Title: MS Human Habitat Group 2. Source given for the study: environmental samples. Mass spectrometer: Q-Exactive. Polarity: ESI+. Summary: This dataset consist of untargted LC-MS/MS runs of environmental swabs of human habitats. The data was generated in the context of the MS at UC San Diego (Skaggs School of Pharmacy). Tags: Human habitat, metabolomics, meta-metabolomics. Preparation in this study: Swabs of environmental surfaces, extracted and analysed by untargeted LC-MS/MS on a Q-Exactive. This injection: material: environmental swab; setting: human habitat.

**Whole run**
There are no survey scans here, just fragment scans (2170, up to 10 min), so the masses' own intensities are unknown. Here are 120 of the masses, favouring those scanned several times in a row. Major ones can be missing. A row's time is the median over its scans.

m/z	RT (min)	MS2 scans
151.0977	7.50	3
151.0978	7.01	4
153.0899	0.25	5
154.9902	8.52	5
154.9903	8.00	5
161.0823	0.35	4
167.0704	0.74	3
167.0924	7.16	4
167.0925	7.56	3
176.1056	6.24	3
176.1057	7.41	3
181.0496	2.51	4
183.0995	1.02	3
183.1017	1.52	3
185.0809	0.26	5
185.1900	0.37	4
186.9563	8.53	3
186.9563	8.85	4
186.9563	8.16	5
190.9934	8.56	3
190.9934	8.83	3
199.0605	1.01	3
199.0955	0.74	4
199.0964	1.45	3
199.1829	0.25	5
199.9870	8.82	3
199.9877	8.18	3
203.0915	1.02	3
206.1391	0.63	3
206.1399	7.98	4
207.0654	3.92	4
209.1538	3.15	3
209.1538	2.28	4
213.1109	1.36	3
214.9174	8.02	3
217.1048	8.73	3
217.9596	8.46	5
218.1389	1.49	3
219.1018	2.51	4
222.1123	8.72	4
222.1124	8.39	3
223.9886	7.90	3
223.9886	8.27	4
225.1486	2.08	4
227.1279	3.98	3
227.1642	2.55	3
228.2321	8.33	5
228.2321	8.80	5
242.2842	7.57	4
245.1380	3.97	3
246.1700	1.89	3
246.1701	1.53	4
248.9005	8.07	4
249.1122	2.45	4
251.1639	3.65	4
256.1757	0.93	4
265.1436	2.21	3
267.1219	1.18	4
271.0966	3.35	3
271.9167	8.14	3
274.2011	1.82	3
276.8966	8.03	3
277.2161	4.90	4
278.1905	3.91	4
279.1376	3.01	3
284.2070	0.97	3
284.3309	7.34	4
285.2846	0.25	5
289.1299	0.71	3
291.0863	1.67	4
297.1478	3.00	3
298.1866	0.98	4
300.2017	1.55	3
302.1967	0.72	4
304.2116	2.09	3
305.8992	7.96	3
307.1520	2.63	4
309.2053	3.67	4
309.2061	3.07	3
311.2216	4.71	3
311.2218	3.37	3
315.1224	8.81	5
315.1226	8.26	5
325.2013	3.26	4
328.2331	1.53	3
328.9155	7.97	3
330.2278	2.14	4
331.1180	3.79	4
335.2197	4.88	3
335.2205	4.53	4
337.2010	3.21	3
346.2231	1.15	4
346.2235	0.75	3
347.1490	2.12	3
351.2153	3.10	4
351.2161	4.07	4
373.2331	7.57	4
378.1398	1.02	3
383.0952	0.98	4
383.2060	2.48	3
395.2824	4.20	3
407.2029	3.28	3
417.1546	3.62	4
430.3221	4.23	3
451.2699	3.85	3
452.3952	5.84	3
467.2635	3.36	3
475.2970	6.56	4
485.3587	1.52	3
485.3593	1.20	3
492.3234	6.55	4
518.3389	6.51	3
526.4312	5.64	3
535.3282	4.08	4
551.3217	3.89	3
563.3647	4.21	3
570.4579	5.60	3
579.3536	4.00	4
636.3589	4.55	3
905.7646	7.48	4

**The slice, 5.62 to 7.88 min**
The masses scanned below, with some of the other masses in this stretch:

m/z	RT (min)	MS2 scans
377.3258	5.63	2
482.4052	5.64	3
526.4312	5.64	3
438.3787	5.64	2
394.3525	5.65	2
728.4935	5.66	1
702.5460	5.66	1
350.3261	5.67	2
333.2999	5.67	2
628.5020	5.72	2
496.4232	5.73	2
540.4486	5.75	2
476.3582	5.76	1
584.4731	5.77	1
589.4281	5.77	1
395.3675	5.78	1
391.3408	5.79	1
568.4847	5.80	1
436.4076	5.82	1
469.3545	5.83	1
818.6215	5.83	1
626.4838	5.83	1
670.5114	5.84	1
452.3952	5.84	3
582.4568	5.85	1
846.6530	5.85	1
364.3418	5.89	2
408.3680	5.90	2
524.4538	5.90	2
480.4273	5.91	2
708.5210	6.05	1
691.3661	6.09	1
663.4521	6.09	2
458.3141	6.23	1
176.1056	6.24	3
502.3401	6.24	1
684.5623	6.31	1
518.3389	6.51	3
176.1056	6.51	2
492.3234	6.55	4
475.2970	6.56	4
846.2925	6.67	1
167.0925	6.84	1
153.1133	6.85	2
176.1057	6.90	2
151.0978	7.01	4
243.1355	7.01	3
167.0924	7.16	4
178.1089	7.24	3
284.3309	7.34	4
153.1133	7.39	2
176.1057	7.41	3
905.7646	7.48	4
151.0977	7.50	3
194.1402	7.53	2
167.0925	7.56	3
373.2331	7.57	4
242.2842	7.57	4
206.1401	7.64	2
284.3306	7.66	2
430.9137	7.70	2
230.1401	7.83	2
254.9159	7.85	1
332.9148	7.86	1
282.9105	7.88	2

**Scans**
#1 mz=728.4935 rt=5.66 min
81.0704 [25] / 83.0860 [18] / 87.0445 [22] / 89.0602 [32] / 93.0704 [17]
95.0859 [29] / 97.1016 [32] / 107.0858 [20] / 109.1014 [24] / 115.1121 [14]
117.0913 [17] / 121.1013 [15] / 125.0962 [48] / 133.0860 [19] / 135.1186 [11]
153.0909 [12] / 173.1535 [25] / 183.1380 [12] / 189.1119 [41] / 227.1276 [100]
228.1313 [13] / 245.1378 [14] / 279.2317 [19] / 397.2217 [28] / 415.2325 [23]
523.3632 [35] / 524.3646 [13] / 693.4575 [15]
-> Tentative composition C39H70NO11+.
Fragment ions: 81.0704: C6H9+; 83.0860: C6H11+; 87.0445: C4H7O2+; 93.0704: C7H9+; 95.0859: C7H11+; 97.1016: C7H13+; 107.0858: C8H11+; 109.1014: C8H13+; 115.1121: C7H15O+; 117.0913: C6H13O2+; 153.0909: C9H13O2+; 173.1535: C10H21O2+; 183.1380: C11H19O2+; 189.1119: C9H17O4+; 227.1276: C12H19O4+; 245.1378: C12H21O5+; 279.2317: C18H31O2+; 397.2217: C21H33O7+; 415.2325: C21H35O8+; 523.3632: C30H51O7+; 693.4575: C39H65O10+

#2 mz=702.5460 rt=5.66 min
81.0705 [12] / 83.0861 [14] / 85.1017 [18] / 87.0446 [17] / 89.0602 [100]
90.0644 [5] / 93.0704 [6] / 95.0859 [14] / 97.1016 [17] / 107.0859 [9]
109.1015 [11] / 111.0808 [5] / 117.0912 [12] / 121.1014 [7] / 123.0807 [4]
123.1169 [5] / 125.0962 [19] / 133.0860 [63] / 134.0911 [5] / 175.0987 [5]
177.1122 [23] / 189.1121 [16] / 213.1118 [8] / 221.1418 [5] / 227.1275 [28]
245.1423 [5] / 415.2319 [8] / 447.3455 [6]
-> Fragments with one fitting formula: 117.0912 C6H13O2+, 111.0808 C7H11O+, 109.1015 C8H13+, 107.0859 C8H11+, 97.1016 C7H13+, 95.0859 C7H11+, 93.0704 C7H9+, 89.0602 C4H9O2+, 87.0446 C4H7O2+, 85.1017 C6H13+, 83.0861 C6H11+, 81.0705 C6H9+. Possible markers: 89.0602 (polyethylene glycol unit). Formula: undetermined. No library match.

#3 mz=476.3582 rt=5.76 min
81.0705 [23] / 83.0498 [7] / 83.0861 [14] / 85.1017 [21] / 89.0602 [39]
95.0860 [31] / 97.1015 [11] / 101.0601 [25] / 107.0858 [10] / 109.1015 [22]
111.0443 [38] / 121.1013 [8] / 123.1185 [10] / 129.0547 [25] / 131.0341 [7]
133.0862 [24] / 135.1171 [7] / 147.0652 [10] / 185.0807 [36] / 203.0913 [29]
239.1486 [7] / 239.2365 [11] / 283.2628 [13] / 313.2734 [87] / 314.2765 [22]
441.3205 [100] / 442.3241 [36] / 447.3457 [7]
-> Tentative composition C25H50NO7+.
Fragment ions: 81.0705: C6H9+; 83.0498: C5H7O+; 83.0861: C6H11+; 85.1017: C6H13+; 95.0860: C7H11+; 97.1015: C7H13+; 101.0601: C5H9O2+; 107.0858: C8H11+; 109.1015: C8H13+; 111.0443: C6H7O2+; 129.0547: C6H9O3+; 131.0341: C5H7O4+; 135.1171: C10H15+; 147.0652: C6H11O4+; 185.0807: C9H13O4+; 203.0913: C9H15O5+; 239.1486: C10H23O6+; 239.2365: C16H31O+; 283.2628: C18H35O2+; 313.2734: C19H37O3+; 441.3205: C25H45O6+

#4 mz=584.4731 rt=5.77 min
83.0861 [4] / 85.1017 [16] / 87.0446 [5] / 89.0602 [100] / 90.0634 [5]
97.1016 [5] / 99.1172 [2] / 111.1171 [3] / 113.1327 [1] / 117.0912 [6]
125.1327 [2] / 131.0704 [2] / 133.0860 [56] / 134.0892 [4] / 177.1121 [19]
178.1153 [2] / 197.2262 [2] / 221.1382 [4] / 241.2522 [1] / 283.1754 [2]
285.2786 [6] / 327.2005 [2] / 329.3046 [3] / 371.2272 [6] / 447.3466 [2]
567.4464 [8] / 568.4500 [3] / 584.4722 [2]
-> Tentatively CCCCCCCCCCCCCCOCCOCCOCCOCCOCCOCCOCCOCCO or a related isomer (C30H62O9, [M+NH4]+). Likely class: Organooxygen compounds.
Fragment ions: 85.1017: C6H13+; 87.0446: C4H7O2+; 89.0602: C4H9O2+; 97.1016: C7H13+; 117.0912: C6H13O2+; 133.0860: C6H13O3+; 177.1121: C8H17O4+; 285.2786: C18H37O2+; 371.2272: C16H35O9+; 567.4464: C30H63O9+; 584.4722: C30H66NO9+ (precursor)

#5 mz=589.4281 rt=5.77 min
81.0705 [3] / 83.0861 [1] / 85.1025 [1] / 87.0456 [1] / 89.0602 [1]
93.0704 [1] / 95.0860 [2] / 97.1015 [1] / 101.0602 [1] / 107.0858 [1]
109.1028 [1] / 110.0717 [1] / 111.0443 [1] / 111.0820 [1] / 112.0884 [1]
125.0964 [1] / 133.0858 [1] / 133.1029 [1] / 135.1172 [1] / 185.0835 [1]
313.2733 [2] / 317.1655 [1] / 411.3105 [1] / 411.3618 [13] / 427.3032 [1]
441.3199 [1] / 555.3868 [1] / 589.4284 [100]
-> Elutes with scan 4, and the two masses fit one molecule, C30H62O9, as [M+NH4]+ there and [M+Na]+ here. Without that clue: Tentatively CCCCCCCCOCCOCCOCCOCCOCCOCCOCCOCCOCCCCCC or a related isomer (C30H62O9, [M+Na]+). Likely class: Organooxygen compounds. Another ion of the same compound would help confirm this.
Fragment ions: 81.0705: C6H9+; 83.0861: C6H11+; 89.0602: C4H9O2+; 93.0704: C7H9+; 95.0860: C7H11+; 97.1015: C7H13+; 101.0602: C5H9O2+; 107.0858: C8H11+; 111.0443: C6H7O2+; 133.0858: C6H13O3+; 135.1172: C10H15+; 313.2733: C19H37O3+; 411.3105: C22H44NaO5+; 427.3032: C22H44NaO6+; 441.3199: C23H46NaO6+; 589.4284: C30H62NaO9+ (precursor)

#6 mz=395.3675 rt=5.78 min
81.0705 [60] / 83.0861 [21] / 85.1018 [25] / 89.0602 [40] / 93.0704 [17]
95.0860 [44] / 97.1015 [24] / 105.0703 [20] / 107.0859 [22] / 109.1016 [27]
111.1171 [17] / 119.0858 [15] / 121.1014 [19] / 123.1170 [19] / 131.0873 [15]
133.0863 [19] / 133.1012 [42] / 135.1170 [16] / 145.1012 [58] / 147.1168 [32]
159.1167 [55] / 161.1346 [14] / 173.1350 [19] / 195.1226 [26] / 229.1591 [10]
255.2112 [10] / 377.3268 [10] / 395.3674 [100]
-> Ion C29H47+, likely [M+H-2H2O]+ of C29H50O2; structure open.
Fragment ions: 81.0705: C6H9+; 83.0861: C6H11+; 85.1018: C6H13+; 93.0704: C7H9+; 95.0860: C7H11+; 97.1015: C7H13+; 105.0703: C8H9+; 107.0859: C8H11+; 109.1016: C8H13+; 111.1171: C8H15+; 119.0858: C9H11+; 123.1170: C9H15+; 133.1012: C10H13+; 135.1170: C10H15+; 145.1012: C11H13+; 147.1168: C11H15+; 159.1167: C12H15+; 255.2112: C19H27+; 395.3674: C29H47+ (precursor)

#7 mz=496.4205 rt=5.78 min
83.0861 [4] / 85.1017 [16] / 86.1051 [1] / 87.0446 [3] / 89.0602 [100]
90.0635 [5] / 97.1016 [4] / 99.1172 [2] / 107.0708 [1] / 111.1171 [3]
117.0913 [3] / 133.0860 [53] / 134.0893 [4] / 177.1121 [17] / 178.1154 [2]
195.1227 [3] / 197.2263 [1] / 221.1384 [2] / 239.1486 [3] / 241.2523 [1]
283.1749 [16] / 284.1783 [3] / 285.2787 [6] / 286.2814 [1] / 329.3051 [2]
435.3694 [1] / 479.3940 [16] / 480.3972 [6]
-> Ion C26H58NO7+, likely [M+NH4]+ of C26H54O7; structure open.
Fragment ions: 85.1017: C6H13+; 97.1016: C7H13+; 283.1749: C12H27O7+; 479.3940: C26H55O7+

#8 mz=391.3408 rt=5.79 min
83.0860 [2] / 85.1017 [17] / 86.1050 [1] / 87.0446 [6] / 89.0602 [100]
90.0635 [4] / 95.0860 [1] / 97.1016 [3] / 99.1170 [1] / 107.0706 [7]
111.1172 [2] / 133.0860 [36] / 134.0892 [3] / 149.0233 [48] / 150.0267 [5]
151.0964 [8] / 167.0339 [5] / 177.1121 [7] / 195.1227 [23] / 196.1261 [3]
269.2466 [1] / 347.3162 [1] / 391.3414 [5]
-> [M+H]+ of C22H46O5; probably 2-[2-[2-(2-tetradecoxyethoxy)ethoxy]ethoxy]ethanol, CCCCCCCCCCCCCCOCCOCCOCCOCCO or a near isomer. Likely class: Organooxygen compounds.
Fragment ions: 85.1017: C6H13+; 87.0446: C4H7O2+; 107.0706: C4H11O3+; 151.0964: C6H15O4+; 195.1227: C8H19O5+; 391.3414: C22H47O5+ (precursor)

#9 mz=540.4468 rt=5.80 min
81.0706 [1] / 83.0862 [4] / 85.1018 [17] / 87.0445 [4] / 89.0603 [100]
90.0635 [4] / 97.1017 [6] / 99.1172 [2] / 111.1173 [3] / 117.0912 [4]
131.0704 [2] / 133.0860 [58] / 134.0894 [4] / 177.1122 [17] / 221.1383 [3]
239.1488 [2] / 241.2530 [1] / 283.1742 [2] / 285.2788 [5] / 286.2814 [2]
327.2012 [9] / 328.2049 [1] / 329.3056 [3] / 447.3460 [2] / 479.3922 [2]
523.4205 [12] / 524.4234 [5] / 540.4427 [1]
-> Tentatively CCCCCCCCCCCCCCOCCOCCOCCOCCOCCOCCOCCO or a related isomer (C28H58O8, [M+NH4]+). Likely class: Organooxygen compounds.
Fragment ions: 85.1018: C6H13+; 97.1017: C7H13+; 117.0912: C6H13O2+; 285.2788: C18H37O2+; 327.2012: C14H31O8+; 523.4205: C28H59O8+; 540.4427: C28H62NO8+ (precursor)

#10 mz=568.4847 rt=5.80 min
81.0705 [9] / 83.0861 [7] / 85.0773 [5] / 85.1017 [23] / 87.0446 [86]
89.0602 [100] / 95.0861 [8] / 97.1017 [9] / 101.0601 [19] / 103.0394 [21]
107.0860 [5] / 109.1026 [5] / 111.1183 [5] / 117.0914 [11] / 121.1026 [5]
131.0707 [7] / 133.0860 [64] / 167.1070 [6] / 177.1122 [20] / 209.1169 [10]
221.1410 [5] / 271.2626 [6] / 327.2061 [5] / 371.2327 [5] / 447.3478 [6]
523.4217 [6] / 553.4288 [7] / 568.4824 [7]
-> Fragments with one fitting formula: 133.0860 C6H13O3+, 131.0707 C6H11O3+, 117.0914 C6H13O2+, 107.0860 C8H11+, 103.0394 C4H7O3+, 101.0601 C5H9O2+, 97.1017 C7H13+, 95.0861 C7H11+, 89.0602 C4H9O2+, 87.0446 C4H7O2+, 85.1017 C6H13+, 83.0861 C6H11+, 81.0705 C6H9+. Possible markers: 133.0860 (polyethylene glycol unit), 89.0602 (polyethylene glycol unit). Formula: undetermined. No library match.

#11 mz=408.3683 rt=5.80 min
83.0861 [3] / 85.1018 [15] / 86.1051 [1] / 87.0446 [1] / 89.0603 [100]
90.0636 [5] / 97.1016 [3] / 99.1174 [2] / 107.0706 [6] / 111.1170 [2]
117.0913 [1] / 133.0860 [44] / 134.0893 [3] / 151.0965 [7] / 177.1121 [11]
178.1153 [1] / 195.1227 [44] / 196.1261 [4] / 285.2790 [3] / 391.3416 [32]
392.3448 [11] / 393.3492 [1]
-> Tentatively 2-[2-[2-(2-tetradecoxyethoxy)ethoxy]ethoxy]ethanol, CCCCCCCCCCCCCCOCCOCCOCCOCCO or a related isomer (C22H46O5, [M+NH4]+).
Fragment ions: 85.1018: C6H13+; 107.0706: C4H11O3+; 151.0965: C6H15O4+; 195.1227: C8H19O5+; 391.3416: C22H47O5+

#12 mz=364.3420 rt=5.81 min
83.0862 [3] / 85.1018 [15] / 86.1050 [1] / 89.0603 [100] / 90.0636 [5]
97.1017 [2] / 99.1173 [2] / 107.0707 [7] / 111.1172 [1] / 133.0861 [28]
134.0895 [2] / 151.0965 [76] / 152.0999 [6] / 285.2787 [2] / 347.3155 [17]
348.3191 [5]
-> Tentatively 2-[2-(2-tetradecoxyethoxy)ethoxy]ethanol, CCCCCCCCCCCCCCOCCOCCOCCO or a related isomer (C20H42O4, [M+NH4]+). Likely class: Organooxygen compounds.
Fragment ions: 85.1018: C6H13+; 107.0707: C4H11O3+; 151.0965: C6H15O4+; 347.3155: C20H43O4+

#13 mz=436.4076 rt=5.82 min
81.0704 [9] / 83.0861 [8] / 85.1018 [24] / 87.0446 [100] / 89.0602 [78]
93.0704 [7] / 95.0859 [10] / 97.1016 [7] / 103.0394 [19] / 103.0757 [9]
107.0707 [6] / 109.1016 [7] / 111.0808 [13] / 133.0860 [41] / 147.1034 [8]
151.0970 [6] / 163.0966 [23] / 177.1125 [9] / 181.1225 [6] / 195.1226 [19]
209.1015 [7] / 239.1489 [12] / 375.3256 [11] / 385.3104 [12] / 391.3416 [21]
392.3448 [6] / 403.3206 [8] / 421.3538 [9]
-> Fragments with one fitting formula: 133.0860 C6H13O3+, 111.0808 C7H11O+, 109.1016 C8H13+, 107.0707 C4H11O3+, 103.0757 C5H11O2+, 103.0394 C4H7O3+, 97.1016 C7H13+, 95.0859 C7H11+, 93.0704 C7H9+, 89.0602 C4H9O2+, 87.0446 C4H7O2+, 85.1018 C6H13+, 83.0861 C6H11+, 81.0704 C6H9+. Possible markers: 133.0860 (polyethylene glycol unit), 89.0602 (polyethylene glycol unit). Formula: undetermined. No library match.

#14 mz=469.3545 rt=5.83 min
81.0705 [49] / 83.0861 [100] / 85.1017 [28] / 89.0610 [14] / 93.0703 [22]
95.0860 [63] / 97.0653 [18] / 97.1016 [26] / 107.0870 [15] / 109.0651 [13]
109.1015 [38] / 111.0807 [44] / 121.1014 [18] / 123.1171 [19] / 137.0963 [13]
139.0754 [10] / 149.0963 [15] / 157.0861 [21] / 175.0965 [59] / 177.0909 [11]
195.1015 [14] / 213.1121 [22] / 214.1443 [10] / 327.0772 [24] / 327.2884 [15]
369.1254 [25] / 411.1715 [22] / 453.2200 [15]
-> Fragments with one fitting formula: 157.0861 C8H13O3+, 149.0963 C10H13O+, 137.0963 C9H13O+, 123.1171 C9H15+, 111.0807 C7H11O+, 109.1015 C8H13+, 109.0651 C7H9O+, 97.1016 C7H13+, 97.0653 C6H9O+, 95.0860 C7H11+, 93.0703 C7H9+, 85.1017 C6H13+, 83.0861 C6H11+, 81.0705 C6H9+. Formula candidates: C27H49O6+, score 0.29. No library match.

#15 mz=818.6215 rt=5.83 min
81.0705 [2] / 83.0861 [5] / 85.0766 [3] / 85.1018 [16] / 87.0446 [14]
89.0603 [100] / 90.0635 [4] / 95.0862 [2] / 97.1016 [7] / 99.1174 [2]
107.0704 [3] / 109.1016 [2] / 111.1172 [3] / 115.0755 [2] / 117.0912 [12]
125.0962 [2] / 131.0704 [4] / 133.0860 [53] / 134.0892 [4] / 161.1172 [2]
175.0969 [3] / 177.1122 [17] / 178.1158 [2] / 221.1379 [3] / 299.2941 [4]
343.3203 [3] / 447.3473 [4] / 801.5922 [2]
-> Ion C41H88NO14+, likely [M+NH4]+ of C41H84O14; structure open.
Fragment ions: 83.0861: C6H11+; 85.1018: C6H13+; 87.0446: C4H7O2+; 89.0603: C4H9O2+; 97.1016: C7H13+; 117.0912: C6H13O2+; 131.0704: C6H11O3+; 133.0860: C6H13O3+; 177.1122: C8H17O4+; 447.3473: C28H47O4+
Candidates for C41H84O14 [M+NH4]+, with the chance of each: CCCCCCCCCCCCCCCOCCOCCOCCOCCOCCOCCOCCOCCOCCOCCOCCOCCOCCO, p=50%; not listed, p=50%

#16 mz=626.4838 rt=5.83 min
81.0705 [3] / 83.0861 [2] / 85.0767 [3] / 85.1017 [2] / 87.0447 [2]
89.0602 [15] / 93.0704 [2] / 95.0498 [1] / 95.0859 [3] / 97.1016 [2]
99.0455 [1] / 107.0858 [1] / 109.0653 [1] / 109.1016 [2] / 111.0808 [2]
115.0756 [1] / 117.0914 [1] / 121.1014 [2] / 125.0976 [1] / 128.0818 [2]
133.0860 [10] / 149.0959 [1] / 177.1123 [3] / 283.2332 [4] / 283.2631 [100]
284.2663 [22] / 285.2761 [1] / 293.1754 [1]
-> Tentative composition C32H68NO10+.
Fragment ions: 89.0602: C4H9O2+; 133.0860: C6H13O3+; 283.2631: C18H35O2+
Candidates for C32H64O10 [M+NH4]+, with the chance of each: CCCCCCCCCCCCCCCC(=O)OCCOCCOCCOCCOCCOCCOCCOCCO, p=49%; not listed, p=51%

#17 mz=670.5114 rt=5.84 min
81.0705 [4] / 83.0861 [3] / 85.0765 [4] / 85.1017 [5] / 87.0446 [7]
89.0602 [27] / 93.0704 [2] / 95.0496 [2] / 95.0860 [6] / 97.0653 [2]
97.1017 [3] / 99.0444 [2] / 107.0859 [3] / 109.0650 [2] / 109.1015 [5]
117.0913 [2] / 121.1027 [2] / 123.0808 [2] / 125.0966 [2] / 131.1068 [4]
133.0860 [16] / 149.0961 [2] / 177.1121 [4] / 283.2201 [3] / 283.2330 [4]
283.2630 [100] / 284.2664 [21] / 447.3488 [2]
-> Tentatively CCCCCCCCCCCCCCCC(=O)OCCOCCOCCOCCOCCOCCOCCOCCOCCO or a related isomer (C34H68O11, [M+NH4]+). A better scan would help confirm this.
Fragment ions: 81.0705: C6H9+; 85.1017: C6H13+; 87.0446: C4H7O2+; 89.0602: C4H9O2+; 95.0860: C7H11+; 109.1015: C8H13+; 133.0860: C6H13O3+; 283.2630: C18H35O2+
Candidates for C34H68O11 [M+NH4]+, with the chance of each: CCCCCCCCCCCCCCCC(=O)OCCOCCOCCOCCOCCOCCOCCOCCOCCO, p=31%; not listed, p=69%

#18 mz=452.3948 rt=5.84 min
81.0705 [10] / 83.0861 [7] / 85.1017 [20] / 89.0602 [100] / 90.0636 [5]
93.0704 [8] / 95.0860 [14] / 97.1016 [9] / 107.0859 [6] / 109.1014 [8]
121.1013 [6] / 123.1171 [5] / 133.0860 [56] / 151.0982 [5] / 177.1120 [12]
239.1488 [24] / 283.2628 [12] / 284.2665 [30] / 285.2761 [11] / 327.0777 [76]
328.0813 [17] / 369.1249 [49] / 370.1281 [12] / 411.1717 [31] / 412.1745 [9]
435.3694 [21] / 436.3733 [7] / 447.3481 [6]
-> Tentative composition C24H54NO6+.
Fragment ions: 81.0705: C6H9+; 83.0861: C6H11+; 85.1017: C6H13+; 93.0704: C7H9+; 95.0860: C7H11+; 97.1016: C7H13+; 107.0859: C8H11+; 109.1014: C8H13+; 123.1171: C9H15+; 239.1488: C10H23O6+; 435.3694: C24H51O6+
Candidates for C24H50O6 [M+NH4]+, with the chance of each: CCCCCCCCCCCCCCOCCOCCOCCOCCOCCO, p=38%; not listed, p=62%

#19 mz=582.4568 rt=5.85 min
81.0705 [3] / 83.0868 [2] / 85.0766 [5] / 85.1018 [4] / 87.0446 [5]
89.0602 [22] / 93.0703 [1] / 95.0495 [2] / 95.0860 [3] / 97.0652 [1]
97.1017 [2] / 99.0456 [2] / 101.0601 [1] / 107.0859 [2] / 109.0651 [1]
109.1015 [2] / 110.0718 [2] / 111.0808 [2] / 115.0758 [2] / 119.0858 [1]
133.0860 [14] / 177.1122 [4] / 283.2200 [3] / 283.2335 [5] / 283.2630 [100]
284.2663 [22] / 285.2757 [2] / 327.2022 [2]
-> Tentatively CCCCCCCCCCCCCCCC(=O)OCCOCCOCCOCCOCCOCCOCCO or a related isomer (C30H60O9, [M+NH4]+).
Fragment ions: 87.0446: C4H7O2+; 89.0602: C4H9O2+; 133.0860: C6H13O3+; 177.1122: C8H17O4+; 283.2630: C18H35O2+

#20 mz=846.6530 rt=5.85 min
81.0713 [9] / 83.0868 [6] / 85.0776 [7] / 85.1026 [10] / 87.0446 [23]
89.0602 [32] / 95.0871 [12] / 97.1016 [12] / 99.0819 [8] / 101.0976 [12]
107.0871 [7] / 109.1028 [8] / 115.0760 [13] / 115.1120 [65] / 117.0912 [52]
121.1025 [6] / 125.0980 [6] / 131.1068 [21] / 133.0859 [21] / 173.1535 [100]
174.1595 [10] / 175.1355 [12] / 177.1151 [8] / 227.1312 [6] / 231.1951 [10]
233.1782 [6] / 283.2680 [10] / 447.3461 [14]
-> Ion C43H92NO14+, likely [M+NH4]+ of C43H88O14; structure open. Likely class: Organooxygen compounds.
Fragment ions: 87.0446: C4H7O2+; 89.0602: C4H9O2+; 97.1016: C7H13+; 115.0760: C6H11O2+; 115.1120: C7H15O+; 117.0912: C6H13O2+; 131.1068: C7H15O2+; 133.0859: C6H13O3+; 173.1535: C10H21O2+; 175.1355: C12H17N+•; 231.1951: C13H27O3+; 447.3461: C28H47O4+
Candidates for C43H88O14 [M+NH4]+, with the chance of each: CCCCOC(C)COC(C)COC(C)COC(C)COC(C)COC(C)COC(C)COC(C)COC(C)COC(C)COC(C)COC(C)COC(C)CO, p=5%; CCCCOCC(C)OCC(C)OCC(C)OCC(C)OCC(C)OCC(C)OCC(C)OCC(C)OCC(C)OCC(C)OCC(C)OCC(C)OCC(C)O (in silico), p=4%; CCCCOCCCOCCCOCCCOCCCOCCCOCCCOCCCOCCCOCCCOCCCOCCCOCCCOCCCO, p=3%; not listed, p=88%

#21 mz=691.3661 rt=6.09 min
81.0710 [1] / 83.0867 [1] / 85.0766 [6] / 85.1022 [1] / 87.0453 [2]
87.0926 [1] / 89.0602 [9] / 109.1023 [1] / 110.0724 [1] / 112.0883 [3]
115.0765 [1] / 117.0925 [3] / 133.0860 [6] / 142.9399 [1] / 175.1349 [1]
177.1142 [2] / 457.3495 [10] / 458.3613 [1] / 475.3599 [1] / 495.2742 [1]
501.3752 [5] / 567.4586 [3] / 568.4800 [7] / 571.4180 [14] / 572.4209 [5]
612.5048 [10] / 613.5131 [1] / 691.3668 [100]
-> Fragments with one fitting formula: 89.0602 C4H9O2+, 85.0766 C4H9N2+. Possible markers: 89.0602 (polyethylene glycol unit). Formula: undetermined. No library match.

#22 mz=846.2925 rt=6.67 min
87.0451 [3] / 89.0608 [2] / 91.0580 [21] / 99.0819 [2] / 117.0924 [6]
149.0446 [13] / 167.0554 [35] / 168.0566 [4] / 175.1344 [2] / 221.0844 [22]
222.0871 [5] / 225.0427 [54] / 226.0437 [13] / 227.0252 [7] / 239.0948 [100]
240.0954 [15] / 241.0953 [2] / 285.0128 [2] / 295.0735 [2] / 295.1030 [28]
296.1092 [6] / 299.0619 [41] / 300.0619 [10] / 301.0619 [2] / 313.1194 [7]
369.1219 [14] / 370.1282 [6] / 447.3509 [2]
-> Likely siloxane background ion.

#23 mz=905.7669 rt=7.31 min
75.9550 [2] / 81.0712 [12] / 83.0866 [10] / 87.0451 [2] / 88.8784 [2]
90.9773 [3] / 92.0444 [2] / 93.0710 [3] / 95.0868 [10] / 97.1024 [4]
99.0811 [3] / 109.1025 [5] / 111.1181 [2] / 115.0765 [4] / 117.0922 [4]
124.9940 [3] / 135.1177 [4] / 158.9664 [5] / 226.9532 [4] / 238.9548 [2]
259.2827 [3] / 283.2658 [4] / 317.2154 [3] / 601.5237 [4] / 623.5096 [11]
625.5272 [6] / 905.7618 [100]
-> Fragments with one fitting formula: 135.1177 C10H15+, 99.0811 C6H11O+. Formula: undetermined. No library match.

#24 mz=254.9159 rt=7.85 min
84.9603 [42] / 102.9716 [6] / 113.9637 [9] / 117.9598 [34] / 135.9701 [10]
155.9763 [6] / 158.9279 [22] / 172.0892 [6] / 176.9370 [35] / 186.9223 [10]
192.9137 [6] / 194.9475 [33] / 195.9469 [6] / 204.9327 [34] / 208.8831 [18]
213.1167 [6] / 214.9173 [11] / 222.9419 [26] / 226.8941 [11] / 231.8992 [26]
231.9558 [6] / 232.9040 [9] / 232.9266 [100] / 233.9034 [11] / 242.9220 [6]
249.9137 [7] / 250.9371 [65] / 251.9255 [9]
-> Likely inorganic or metal-containing ion.

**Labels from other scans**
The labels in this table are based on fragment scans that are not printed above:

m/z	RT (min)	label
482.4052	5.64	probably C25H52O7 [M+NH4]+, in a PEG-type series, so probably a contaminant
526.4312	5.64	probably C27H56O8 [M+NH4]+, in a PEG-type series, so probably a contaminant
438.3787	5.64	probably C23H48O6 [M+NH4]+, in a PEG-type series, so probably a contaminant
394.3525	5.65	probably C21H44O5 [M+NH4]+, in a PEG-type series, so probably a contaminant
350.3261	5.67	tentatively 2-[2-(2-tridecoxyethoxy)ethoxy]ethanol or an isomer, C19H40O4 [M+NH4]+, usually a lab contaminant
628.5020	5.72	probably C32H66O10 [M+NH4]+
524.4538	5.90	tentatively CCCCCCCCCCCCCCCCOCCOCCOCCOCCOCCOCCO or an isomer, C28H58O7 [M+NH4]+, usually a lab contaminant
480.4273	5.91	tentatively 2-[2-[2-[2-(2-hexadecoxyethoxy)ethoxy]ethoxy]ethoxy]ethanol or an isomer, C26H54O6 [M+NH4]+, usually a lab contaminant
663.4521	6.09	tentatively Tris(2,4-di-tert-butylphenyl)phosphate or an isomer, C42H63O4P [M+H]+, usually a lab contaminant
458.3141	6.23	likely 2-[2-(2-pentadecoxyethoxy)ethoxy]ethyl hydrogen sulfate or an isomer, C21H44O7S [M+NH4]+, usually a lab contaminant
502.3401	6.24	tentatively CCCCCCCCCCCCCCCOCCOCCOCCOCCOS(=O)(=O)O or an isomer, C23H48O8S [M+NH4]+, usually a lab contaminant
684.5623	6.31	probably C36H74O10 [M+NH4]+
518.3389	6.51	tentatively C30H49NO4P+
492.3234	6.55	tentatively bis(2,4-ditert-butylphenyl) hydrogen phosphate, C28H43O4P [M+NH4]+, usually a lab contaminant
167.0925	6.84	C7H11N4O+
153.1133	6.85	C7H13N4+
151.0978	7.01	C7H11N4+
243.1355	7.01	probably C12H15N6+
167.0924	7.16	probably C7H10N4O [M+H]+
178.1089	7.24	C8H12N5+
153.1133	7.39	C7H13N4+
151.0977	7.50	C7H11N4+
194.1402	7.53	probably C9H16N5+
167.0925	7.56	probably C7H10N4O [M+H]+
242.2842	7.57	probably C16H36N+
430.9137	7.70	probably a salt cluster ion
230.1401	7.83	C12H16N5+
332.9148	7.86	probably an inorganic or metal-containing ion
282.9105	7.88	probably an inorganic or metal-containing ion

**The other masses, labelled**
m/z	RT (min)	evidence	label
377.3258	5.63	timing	probably [M+H]+ of the molecule that gives 394.3525 (C21H44O5), in a PEG-type series, so probably a contaminant
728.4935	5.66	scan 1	tentatively C39H70NO11+
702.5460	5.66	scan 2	unknown
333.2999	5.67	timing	probably [M+H]+ of the molecule that gives 350.3261 (tentatively 2-[2-(2-tridecoxyethoxy)ethoxy]ethanol or an isomer), usually a lab contaminant
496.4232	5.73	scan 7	probably C26H54O7 [M+NH4]+, in a PEG-type series, so probably a contaminant
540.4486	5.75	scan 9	tentatively CCCCCCCCCCCCCCOCCOCCOCCOCCOCCOCCOCCO or an isomer, C28H58O8 [M+NH4]+, usually a lab contaminant
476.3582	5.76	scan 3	tentatively C25H50NO7+
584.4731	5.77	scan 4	tentatively CCCCCCCCCCCCCCOCCOCCOCCOCCOCCOCCOCCOCCO or an isomer, C30H62O9 [M+NH4]+, usually a lab contaminant
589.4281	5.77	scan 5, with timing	tentatively CCCCCCCCOCCOCCOCCOCCOCCOCCOCCOCCOCCCCCC or an isomer, C30H62O9 [M+Na]+, usually a lab contaminant, though it may just be [M+Na]+ of the molecule that gives 584.4731 (tentatively CCCCCCCCCCCCCCOCCOCCOCCOCCOCCOCCOCCOCCO or an isomer), usually a lab contaminant
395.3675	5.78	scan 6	probably C29H50O2 [M+H-2H2O]+
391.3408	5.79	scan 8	likely 2-[2-[2-(2-tetradecoxyethoxy)ethoxy]ethoxy]ethanol or an isomer, C22H46O5 [M+H]+, usually a lab contaminant
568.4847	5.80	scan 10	unknown
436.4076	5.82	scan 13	unknown
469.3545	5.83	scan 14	unknown
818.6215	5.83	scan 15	probably C41H84O14 [M+NH4]+, in a PEG-type series, so probably a contaminant
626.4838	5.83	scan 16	tentatively C32H68NO10+
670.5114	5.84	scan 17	tentatively CCCCCCCCCCCCCCCC(=O)OCCOCCOCCOCCOCCOCCOCCOCCOCCO or an isomer, C34H68O11 [M+NH4]+, usually a lab contaminant
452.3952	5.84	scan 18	tentatively C24H54NO6+, in a PEG-type series, so probably a contaminant
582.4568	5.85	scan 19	tentatively CCCCCCCCCCCCCCCC(=O)OCCOCCOCCOCCOCCOCCOCCO or an isomer, C30H60O9 [M+NH4]+, usually a lab contaminant
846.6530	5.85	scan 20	probably C43H88O14 [M+NH4]+
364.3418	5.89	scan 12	tentatively 2-[2-(2-tetradecoxyethoxy)ethoxy]ethanol or an isomer, C20H42O4 [M+NH4]+, usually a lab contaminant
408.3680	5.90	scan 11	tentatively 2-[2-[2-(2-tetradecoxyethoxy)ethoxy]ethoxy]ethanol or an isomer, C22H46O5 [M+NH4]+, usually a lab contaminant
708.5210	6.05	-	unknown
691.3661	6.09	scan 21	unknown
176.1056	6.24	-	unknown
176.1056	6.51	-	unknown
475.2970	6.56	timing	probably [M+H]+ of the molecule that gives 492.3234 (C28H43O4P), usually a lab contaminant
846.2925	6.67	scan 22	probably a siloxane background ion
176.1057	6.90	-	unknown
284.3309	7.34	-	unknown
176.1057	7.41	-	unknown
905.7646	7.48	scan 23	unknown
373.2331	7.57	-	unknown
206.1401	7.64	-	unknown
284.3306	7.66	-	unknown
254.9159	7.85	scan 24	probably an inorganic or metal-containing ion

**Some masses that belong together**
- At 5.65 min, 2 masses probably come from one molecule, C21H44O5, in a PEG-type series, so probably a contaminant: 394.3525 [M+NH4]+ and 377.3258 [M+H]+.
- At 5.67 min, 2 masses probably come from one molecule, tentatively 2-[2-(2-tridecoxyethoxy)ethoxy]ethanol or an isomer (C19H40O4), usually a lab contaminant: 350.3261 [M+NH4]+ and 333.2999 [M+H]+.
- At 6.55 min, 2 masses probably come from one molecule, tentatively bis(2,4-ditert-butylphenyl) hydrogen phosphate (C28H43O4P), usually a lab contaminant: 492.3234 [M+NH4]+ and 475.2970 [M+H]+.